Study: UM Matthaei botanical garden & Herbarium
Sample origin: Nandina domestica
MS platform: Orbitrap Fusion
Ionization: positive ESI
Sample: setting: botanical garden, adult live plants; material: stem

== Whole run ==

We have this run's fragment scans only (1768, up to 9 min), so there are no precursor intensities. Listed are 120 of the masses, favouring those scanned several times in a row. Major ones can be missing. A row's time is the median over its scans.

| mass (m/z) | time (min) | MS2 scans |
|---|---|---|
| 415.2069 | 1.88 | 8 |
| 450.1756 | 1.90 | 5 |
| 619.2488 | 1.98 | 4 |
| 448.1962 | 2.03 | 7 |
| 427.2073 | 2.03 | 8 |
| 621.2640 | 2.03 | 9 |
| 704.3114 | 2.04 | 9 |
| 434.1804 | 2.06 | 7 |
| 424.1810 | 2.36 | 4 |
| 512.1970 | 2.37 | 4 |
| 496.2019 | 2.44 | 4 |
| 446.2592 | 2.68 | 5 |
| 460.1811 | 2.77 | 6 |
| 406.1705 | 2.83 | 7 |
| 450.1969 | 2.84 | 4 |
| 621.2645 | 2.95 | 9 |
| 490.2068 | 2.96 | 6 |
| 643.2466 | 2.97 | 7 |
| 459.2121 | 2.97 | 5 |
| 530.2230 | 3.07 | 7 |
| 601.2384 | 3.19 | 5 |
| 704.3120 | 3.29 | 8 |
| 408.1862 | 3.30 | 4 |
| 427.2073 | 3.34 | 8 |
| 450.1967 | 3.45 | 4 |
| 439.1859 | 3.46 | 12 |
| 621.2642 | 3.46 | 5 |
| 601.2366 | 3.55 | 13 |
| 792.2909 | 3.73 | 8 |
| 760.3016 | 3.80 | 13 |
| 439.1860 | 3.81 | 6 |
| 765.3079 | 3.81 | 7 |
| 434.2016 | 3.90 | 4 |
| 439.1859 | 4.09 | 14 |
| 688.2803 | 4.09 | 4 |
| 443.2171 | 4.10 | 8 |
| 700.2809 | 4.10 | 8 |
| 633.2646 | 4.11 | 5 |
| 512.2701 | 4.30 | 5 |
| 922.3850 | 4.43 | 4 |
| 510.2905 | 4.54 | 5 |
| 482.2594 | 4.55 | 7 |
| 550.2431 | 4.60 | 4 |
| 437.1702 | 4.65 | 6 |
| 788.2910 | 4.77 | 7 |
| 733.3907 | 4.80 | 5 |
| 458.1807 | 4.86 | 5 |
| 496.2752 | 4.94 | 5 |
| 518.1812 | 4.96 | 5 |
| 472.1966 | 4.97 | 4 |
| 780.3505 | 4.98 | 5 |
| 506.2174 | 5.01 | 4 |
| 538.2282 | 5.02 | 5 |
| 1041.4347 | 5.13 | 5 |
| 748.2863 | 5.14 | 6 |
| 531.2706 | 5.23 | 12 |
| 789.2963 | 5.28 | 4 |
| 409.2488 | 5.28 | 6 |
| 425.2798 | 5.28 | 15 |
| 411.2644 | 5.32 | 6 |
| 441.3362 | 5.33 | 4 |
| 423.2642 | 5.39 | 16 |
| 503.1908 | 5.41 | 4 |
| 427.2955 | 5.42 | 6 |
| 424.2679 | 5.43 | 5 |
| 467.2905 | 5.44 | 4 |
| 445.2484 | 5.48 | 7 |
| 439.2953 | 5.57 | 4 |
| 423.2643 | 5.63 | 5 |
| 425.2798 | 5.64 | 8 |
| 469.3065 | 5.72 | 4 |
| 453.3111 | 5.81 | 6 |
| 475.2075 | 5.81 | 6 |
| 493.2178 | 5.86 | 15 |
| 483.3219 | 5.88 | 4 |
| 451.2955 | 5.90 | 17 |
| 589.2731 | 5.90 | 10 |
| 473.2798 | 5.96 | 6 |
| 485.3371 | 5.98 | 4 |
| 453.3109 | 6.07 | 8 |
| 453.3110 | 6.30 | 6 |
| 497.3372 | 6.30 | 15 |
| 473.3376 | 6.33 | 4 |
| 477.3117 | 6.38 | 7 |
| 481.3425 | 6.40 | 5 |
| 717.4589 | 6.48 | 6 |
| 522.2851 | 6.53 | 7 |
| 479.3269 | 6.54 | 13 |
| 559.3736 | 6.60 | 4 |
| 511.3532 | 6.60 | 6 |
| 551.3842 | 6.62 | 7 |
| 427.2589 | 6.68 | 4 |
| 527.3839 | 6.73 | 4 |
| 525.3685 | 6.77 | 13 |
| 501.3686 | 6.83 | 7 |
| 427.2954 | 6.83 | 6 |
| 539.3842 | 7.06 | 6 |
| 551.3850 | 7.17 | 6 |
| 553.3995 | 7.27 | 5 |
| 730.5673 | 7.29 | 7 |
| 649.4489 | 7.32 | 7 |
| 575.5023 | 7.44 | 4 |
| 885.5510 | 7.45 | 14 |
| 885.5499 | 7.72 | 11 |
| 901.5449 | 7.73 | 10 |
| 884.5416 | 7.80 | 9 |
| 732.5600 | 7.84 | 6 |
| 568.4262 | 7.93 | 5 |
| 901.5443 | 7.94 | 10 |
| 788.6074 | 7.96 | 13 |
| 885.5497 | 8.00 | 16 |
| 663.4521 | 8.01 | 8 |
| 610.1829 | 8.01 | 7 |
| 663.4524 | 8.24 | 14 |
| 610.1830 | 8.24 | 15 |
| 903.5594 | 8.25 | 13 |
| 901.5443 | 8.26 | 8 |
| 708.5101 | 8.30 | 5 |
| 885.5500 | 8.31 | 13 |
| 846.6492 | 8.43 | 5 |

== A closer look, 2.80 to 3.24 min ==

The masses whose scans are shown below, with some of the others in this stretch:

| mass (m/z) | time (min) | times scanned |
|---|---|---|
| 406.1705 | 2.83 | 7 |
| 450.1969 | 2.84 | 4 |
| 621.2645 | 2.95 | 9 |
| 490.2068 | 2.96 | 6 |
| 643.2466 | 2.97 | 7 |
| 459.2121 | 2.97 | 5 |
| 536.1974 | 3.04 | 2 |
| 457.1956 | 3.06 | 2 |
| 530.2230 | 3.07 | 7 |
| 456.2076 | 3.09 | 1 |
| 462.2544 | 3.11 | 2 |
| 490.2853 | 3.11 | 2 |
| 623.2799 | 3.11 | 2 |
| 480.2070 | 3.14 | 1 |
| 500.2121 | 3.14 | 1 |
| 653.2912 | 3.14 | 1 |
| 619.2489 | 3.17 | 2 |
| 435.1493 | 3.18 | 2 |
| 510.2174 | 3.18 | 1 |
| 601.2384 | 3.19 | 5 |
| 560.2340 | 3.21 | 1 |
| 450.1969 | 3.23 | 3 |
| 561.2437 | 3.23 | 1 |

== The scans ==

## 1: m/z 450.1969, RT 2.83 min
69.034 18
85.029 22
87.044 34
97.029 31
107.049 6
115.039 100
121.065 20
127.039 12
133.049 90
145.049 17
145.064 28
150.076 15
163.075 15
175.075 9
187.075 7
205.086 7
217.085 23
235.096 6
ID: osmanthuside H, OCC1(O)COC(OCC2OC(OCCc3ccc(O)cc3)C(O)C(O)C2O)C1O or a close isomer (C19H28O11, [M+NH4]+). Likely class: Phenols.
Annotated peaks: 235.096 C13H15O4+; 217.085 C13H13O3+; 205.086 C12H13O3+; 187.075 C12H11O2+; 175.075 C11H11O2+; 163.075 C10H11O2+; 150.076 C5H12NO4+; 145.064 C10H9O+; 145.049 C6H9O4+; 133.049 C5H9O4+; 127.039 C6H7O3+; 121.065 C8H9O+; 115.039 C5H7O3+; 107.049 C7H7O+; 97.029 C5H5O2+; 87.044 C4H7O2+; 85.029 C4H5O2+; 69.034 C4H5O+

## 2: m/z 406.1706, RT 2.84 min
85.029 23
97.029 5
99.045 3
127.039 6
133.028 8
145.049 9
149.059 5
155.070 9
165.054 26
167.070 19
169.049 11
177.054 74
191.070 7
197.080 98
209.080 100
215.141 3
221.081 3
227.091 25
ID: Ion C17H28NO10+, likely [M+NH4]+ of C17H24O10; structure open.
Candidates for C17H24O10 [M+NH4]+, with the chance of each: 7% COc1cc(C2OC3C(OC2CO)OC(CO)C(O)C3O)cc(OC)c1O; 6% COc1ccc(C2OC3C(OC2CO)OC(CO)C(O)C3O)c(OC)c1O; 87% other
Annotated peaks: 227.091 C11H15O5+; 209.080 C11H13O4+; 197.080 C10H13O4+; 191.070 C11H11O3+; 169.049 C8H9O4+; 167.070 C9H11O3+; 165.054 C9H9O3+; 155.070 C8H11O3+; 149.059 C9H9O2+; 145.049 C6H9O4+; 133.028 C8H5O2+; 127.039 C6H7O3+; 97.029 C5H5O2+; 85.029 C4H5O2+

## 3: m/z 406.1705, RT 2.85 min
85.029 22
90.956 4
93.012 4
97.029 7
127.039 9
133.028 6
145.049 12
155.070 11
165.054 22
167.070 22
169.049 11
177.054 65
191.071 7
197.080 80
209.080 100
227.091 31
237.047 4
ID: Ion C17H28NO10+, likely [M+NH4]+ of C17H24O10; structure open.
Candidates for C17H24O10 [M+NH4]+, with the chance of each: 7% COc1cc(C2OC3C(OC2CO)OC(CO)C(O)C3O)cc(OC)c1O; 6% COc1ccc(C2OC3C(OC2CO)OC(CO)C(O)C3O)c(OC)c1O; 87% other
Annotated peaks: 227.091 C11H15O5+; 209.080 C11H13O4+; 197.080 C10H13O4+; 191.071 C11H11O3+; 169.049 C8H9O4+; 167.070 C9H11O3+; 165.054 C9H9O3+; 155.070 C8H11O3+; 145.049 C6H9O4+; 133.028 C8H5O2+; 127.039 C6H7O3+; 97.029 C5H5O2+; 85.029 C4H5O2+

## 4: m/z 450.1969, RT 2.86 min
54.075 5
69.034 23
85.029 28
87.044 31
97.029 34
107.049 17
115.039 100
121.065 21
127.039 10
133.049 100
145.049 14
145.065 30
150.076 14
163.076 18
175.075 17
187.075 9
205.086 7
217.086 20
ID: osmanthuside H, OCC1(O)COC(OCC2OC(OCCc3ccc(O)cc3)C(O)C(O)C2O)C1O or a close isomer (C19H28O11, [M+NH4]+). Likely class: Phenols.
Annotated peaks: 217.086 C13H13O3+; 205.086 C12H13O3+; 187.075 C12H11O2+; 175.075 C11H11O2+; 163.076 C10H11O2+; 150.076 C5H12NO4+; 145.065 C10H9O+; 145.049 C6H9O4+; 133.049 C5H9O4+; 127.039 C6H7O3+; 121.065 C8H9O+; 115.039 C5H7O3+; 107.049 C7H7O+; 97.029 C5H5O2+; 87.044 C4H7O2+; 85.029 C4H5O2+; 69.034 C4H5O+

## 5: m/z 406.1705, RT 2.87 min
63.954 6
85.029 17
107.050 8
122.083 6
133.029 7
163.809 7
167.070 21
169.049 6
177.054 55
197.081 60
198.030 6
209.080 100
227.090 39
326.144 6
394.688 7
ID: Ion C17H28NO10+, likely [M+NH4]+ of C17H24O10; structure open.
Candidates for C17H24O10 [M+NH4]+, with the chance of each: 6% COc1cc(C2OC3C(OC2CO)OC(CO)C(O)C3O)cc(OC)c1O; 6% COc1ccc(C2OC3C(OC2CO)OC(CO)C(O)C3O)c(OC)c1O; 88% other
Annotated peaks: 326.144 C12H24NO9+; 227.090 C11H15O5+; 209.080 C11H13O4+; 197.081 C10H13O4+; 169.049 C8H9O4+; 167.070 C9H11O3+; 133.029 C8H5O2+; 107.050 C7H7O+; 85.029 C4H5O2+

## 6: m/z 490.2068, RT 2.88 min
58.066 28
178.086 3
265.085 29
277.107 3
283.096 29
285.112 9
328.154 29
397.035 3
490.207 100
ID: Ion formula C25H32NO9+; adduct and structure open.
Annotated peaks: 490.207 C25H32NO9+ (precursor); 328.154 C19H22NO4+; 285.112 C17H17O4+; 283.096 C17H15O4+; 277.107 C15H17O5+; 265.085 C17H13O3+; 178.086 C10H12NO2+; 58.066 C3H8N+

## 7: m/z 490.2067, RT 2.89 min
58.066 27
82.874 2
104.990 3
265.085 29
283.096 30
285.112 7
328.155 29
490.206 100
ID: Ion formula C25H32NO9+; adduct and structure open.
Annotated peaks: 490.206 C25H32NO9+ (precursor); 328.155 C19H22NO4+; 285.112 C17H17O4+; 283.096 C17H15O4+; 265.085 C17H13O3+; 58.066 C3H8N+

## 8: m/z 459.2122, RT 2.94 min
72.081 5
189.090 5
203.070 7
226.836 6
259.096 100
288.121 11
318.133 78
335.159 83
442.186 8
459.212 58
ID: Ion C24H31N2O7+, likely [M+H]+ of C24H30N2O7; structure open.
Annotated peaks: 459.212 C24H31N2O7+ (precursor); 442.186 C24H28NO7+; 335.159 C17H23N2O5+; 318.133 C17H20NO5+; 259.096 C15H15O4+; 203.070 C12H11O3+; 72.081 C4H10N+

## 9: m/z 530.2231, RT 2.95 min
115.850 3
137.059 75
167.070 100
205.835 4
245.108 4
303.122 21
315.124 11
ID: Ion C24H36NO12+, likely [M+NH4]+ of C24H32O12; structure open.
Annotated peaks: 303.122 C17H19O5+; 167.070 C9H11O3+; 137.059 C8H9O2+

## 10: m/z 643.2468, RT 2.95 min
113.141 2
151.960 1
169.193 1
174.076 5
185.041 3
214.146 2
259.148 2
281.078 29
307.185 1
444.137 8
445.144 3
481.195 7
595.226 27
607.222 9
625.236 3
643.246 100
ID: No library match. No formula scored well. Neutral losses: H2O to 625.236, C6H10O5 to 481.195. Small ions: 174.076 C7H12NO4+.

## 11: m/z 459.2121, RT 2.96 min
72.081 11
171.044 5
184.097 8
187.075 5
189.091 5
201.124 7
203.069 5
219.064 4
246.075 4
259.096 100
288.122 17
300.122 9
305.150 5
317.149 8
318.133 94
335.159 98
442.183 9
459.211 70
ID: Ion C24H31N2O7+, likely [M+H]+ of C24H30N2O7; structure open.
Annotated peaks: 459.211 C24H31N2O7+ (precursor); 335.159 C17H23N2O5+; 318.133 C17H20NO5+; 317.149 C17H21N2O4+; 305.150 C16H21N2O4+; 300.122 C17H18NO4+; 259.096 C15H15O4+; 203.069 C12H11O3+; 201.124 C9H17N2O3+; 189.091 C12H13O2+; 187.075 C12H11O2+; 184.097 C9H14NO3+; 171.044 C11H7O2+; 72.081 C4H10N+

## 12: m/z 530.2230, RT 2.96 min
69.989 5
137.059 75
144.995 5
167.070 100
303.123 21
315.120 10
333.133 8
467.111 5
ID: Ion C24H36NO12+, likely [M+NH4]+ of C24H32O12; structure open.
Annotated peaks: 333.133 C18H21O6+; 303.123 C17H19O5+; 167.070 C9H11O3+; 137.059 C8H9O2+

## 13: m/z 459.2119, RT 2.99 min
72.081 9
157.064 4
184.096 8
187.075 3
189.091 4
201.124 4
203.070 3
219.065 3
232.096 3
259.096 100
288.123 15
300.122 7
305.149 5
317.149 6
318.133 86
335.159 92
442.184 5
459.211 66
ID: Ion C24H31N2O7+, likely [M+H]+ of C24H30N2O7; structure open.
Annotated peaks: 459.211 C24H31N2O7+ (precursor); 335.159 C17H23N2O5+; 318.133 C17H20NO5+; 317.149 C17H21N2O4+; 305.149 C16H21N2O4+; 300.122 C17H18NO4+; 288.123 C16H18NO4+; 259.096 C15H15O4+; 189.091 C12H13O2+; 184.096 C9H14NO3+; 157.064 C11H9O+; 72.081 C4H10N+

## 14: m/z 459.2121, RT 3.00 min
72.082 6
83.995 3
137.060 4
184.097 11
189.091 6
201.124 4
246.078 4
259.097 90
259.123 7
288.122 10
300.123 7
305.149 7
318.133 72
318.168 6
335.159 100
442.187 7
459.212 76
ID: Ion formula C24H31N2O7+; adduct and structure open.
Annotated peaks: 459.212 C24H31N2O7+ (precursor); 442.187 C24H28NO7+; 335.159 C17H23N2O5+; 318.133 C17H20NO5+; 305.149 C16H21N2O4+; 300.123 C17H18NO4+; 288.122 C16H18NO4+; 259.097 C15H15O4+; 189.091 C12H13O2+; 184.097 C9H14NO3+; 137.060 C8H9O2+; 72.082 C4H10N+

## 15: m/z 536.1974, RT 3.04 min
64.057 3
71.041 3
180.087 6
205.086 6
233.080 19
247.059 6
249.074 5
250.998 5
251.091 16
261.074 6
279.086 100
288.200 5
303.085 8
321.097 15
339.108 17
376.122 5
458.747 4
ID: Ion C22H34NO14+, likely [M+NH4]+ of C22H30O14; structure open. This scan alone may not settle the call.
Annotated peaks: 339.108 C16H19O8+; 279.086 C14H15O6+; 261.074 C14H13O5+; 251.091 C13H15O5+; 233.080 C13H13O4+; 205.086 C12H13O3+; 180.087 C6H14NO5+

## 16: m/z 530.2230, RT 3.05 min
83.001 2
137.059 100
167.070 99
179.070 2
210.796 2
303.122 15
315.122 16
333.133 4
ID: Ion C24H36NO12+, likely [M+NH4]+ of C24H32O12; structure open.
Annotated peaks: 333.133 C18H21O6+; 303.122 C17H19O5+; 167.070 C9H11O3+; 137.059 C8H9O2+

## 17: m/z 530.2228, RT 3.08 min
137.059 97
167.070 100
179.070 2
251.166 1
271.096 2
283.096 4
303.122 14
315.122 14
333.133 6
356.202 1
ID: Ion C24H36NO12+, likely [M+NH4]+ of C24H32O12; structure open.
Annotated peaks: 333.133 C18H21O6+; 303.122 C17H19O5+; 167.070 C9H11O3+; 137.059 C8H9O2+

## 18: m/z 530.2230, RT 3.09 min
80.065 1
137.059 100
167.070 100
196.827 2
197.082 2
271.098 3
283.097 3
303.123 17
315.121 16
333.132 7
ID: Ion C24H36NO12+, likely [M+NH4]+ of C24H32O12; structure open.
Annotated peaks: 333.132 C18H21O6+; 303.123 C17H19O5+; 167.070 C9H11O3+; 137.059 C8H9O2+

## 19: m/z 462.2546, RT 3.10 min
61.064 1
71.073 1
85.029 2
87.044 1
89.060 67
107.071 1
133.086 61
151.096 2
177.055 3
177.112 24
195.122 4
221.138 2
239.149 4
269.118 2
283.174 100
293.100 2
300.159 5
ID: Ion C18H40NO12+, likely [M+NH4]+ of C18H36O12; structure open.
Candidates for C18H36O12 [M+NH4]+, with the chance of each: 20% OCCOCCOCCOCCOCCOCCOC1OC(CO)C(O)C(O)C1O (in silico); 80% other
Annotated peaks: 283.174 C12H27O7+; 239.149 C10H23O6+; 195.122 C8H19O5+; 177.112 C8H17O4+; 133.086 C6H13O3+; 89.060 C4H9O2+

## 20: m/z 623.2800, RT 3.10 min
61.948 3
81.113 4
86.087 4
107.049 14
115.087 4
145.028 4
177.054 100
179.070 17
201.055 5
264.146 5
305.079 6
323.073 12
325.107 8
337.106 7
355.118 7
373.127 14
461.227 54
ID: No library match. Candidate ion formulas, none certain: C30H43N2O12+ 0.13. Neutral losses: C6H10O5 to 461.227. Small ions: 107.049 C7H7O+.

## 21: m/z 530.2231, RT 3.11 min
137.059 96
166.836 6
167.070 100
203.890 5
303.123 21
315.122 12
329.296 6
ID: Ion C24H36NO12+, likely [M+NH4]+ of C24H32O12; structure open.
Annotated peaks: 303.123 C17H19O5+; 167.070 C9H11O3+; 137.059 C8H9O2+

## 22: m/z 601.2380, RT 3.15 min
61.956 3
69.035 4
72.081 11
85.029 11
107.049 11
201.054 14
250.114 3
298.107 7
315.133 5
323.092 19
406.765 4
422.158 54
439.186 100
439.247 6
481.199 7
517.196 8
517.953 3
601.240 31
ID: Ion formula C30H37N2O11+; adduct and structure open. Another ion of the same compound would help confirm this.
Annotated peaks: 601.240 C30H37N2O11+ (precursor); 517.196 C29H29N2O7+; 439.247 C27H35O5+; 439.186 C24H27N2O6+; 422.158 C24H24NO6+; 323.092 C19H15O5+; 315.133 C17H19N2O4+; 298.107 C17H16NO4+; 201.054 C12H9O3+; 107.049 C7H7O+; 85.029 C4H5O2+; 72.081 C4H10N+

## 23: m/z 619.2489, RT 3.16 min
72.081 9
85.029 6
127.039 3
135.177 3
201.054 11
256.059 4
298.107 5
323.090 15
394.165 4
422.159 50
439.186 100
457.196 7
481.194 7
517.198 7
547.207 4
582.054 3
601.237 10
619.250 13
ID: Ion C30H39N2O12+, likely [M+H]+ of C30H38N2O12; structure open.
Annotated peaks: 619.250 C30H39N2O12+ (precursor); 601.237 C30H37N2O11+; 547.207 C30H31N2O8+; 517.198 C29H29N2O7+; 457.196 C24H29N2O7+; 439.186 C24H27N2O6+; 422.159 C24H24NO6+; 394.165 C23H24NO5+; 323.090 C19H15O5+; 298.107 C17H16NO4+; 201.054 C12H9O3+; 85.029 C4H5O2+; 72.081 C4H10N+

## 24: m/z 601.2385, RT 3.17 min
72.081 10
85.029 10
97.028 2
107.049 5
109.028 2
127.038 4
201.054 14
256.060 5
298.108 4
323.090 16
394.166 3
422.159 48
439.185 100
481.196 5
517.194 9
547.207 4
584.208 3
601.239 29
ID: Elutes with scan 23, and together they fit one molecule, C30H38N2O12, as [M+H]+ there and [M+H-H2O]+ here. That would make the ion C30H37N2O11+.
Annotated peaks: 601.239 C30H37N2O11+ (precursor); 481.196 C26H29N2O7+; 439.185 C24H27N2O6+; 422.159 C24H24NO6+; 323.090 C19H15O5+; 298.108 C17H16NO4+; 256.060 C14H10NO4+; 201.054 C12H9O3+; 107.049 C7H7O+; 85.029 C4H5O2+; 72.081 C4H10N+

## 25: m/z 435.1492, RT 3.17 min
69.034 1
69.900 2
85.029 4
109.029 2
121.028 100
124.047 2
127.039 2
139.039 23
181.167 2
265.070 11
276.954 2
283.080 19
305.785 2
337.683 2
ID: [M+H]+ of C18H26O12; a weak lead is O=C(OCC1OC(OCC(O)C(O)C(O)CO)C(O)C(O)C1O)c1ccc(O)cc1 or something close to it.
Candidates for C18H26O12 [M+H]+, with the chance of each: 13% O=C(OCC1OC(OCC(O)C(O)C(O)CO)C(O)C(O)C1O)c1ccc(O)cc1; 87% other
Annotated peaks: 139.039 C7H7O3+; 121.028 C7H5O2+

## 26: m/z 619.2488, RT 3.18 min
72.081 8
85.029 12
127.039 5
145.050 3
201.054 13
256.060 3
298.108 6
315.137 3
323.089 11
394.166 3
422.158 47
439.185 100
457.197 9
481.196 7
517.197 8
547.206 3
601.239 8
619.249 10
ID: Ion C30H39N2O12+, likely [M+H]+ of C30H38N2O12; structure open.
Annotated peaks: 619.249 C30H39N2O12+ (precursor); 601.239 C30H37N2O11+; 517.197 C29H29N2O7+; 481.196 C26H29N2O7+; 457.197 C24H29N2O7+; 439.185 C24H27N2O6+; 422.158 C24H24NO6+; 298.108 C17H16NO4+; 201.054 C12H9O3+; 127.039 C6H7O3+; 85.029 C4H5O2+; 72.081 C4H10N+

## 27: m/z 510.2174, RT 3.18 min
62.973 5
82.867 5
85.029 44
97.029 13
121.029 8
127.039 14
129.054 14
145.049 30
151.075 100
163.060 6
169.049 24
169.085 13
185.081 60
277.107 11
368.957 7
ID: Ion C21H36NO13+, likely [M+NH4]+ of C21H32O13; structure open.
Annotated peaks: 277.107 C15H17O5+; 185.081 C9H13O4+; 169.085 C9H13O3+; 169.049 C8H9O4+; 163.060 C6H11O5+; 151.075 C9H11O2+; 145.049 C6H9O4+; 129.054 C6H9O3+; 127.039 C6H7O3+; 121.029 C7H5O2+; 97.029 C5H5O2+; 85.029 C4H5O2+

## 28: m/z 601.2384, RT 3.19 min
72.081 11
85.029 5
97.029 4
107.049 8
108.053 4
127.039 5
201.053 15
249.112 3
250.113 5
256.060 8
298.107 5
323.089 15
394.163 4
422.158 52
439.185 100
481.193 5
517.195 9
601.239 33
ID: Appears at about the same time as scan 23, and together they fit one molecule, C30H38N2O12, as [M+H]+ there and [M+H-H2O]+ here. That would make the ion C30H37N2O11+.
Annotated peaks: 601.239 C30H37N2O11+ (precursor); 517.195 C29H29N2O7+; 439.185 C24H27N2O6+; 422.158 C24H24NO6+; 298.107 C17H16NO4+; 256.060 C14H10NO4+; 201.053 C12H9O3+; 127.039 C6H7O3+; 107.049 C7H7O+; 85.029 C4H5O2+; 72.081 C4H10N+

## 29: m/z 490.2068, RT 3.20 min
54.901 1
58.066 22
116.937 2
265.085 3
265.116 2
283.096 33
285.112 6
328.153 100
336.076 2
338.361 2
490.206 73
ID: Ion formula C25H32NO9+; adduct and structure open.
Annotated peaks: 490.206 C25H32NO9+ (precursor); 328.153 C19H22NO4+; 285.112 C17H17O4+; 283.096 C17H15O4+; 58.066 C3H8N+

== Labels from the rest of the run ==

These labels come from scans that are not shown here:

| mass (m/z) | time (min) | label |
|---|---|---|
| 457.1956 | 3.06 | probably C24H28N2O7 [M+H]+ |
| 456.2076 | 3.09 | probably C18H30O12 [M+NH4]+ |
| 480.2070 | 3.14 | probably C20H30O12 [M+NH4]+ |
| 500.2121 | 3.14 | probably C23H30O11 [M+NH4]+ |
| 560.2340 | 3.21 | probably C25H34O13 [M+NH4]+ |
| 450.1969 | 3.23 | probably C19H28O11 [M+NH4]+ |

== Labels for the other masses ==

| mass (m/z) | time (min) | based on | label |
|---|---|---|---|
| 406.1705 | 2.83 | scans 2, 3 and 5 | probably C17H24O10 [M+NH4]+ |
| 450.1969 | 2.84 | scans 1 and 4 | osmanthuside H or an isomer, C19H28O11 [M+NH4]+ |
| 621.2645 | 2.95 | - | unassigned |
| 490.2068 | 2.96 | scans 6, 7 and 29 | C25H32NO9+ |
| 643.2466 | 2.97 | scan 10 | unassigned |
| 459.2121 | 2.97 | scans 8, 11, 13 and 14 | probably C24H30N2O7 [M+H]+ |
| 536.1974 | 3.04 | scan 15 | probably C22H30O14 [M+NH4]+ |
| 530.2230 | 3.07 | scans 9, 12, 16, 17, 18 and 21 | probably C24H32O12 [M+NH4]+ |
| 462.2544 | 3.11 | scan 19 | probably C18H36O12 [M+NH4]+ |
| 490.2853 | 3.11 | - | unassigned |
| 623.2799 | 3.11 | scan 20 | unassigned |
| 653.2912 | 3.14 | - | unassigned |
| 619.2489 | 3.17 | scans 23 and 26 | probably C30H38N2O12 [M+H]+ |
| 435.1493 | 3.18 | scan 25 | tentatively O=C(OCC1OC(OCC(O)C(O)C(O)CO)C(O)C(O)C1O)c1ccc(O)cc1 or an isomer, C18H26O12 [M+H]+ |
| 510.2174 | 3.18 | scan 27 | probably C21H32O13 [M+NH4]+ |
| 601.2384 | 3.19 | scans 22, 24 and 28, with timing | probably [M+H-H2O]+ of the molecule that gives 619.2489 (C30H38N2O12) |
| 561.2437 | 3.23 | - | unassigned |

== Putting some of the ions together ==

- At 3.17 min, 2 masses probably come from one molecule, C30H38N2O12: 619.2489 [M+H]+ and 601.2384 [M+H-H2O]+.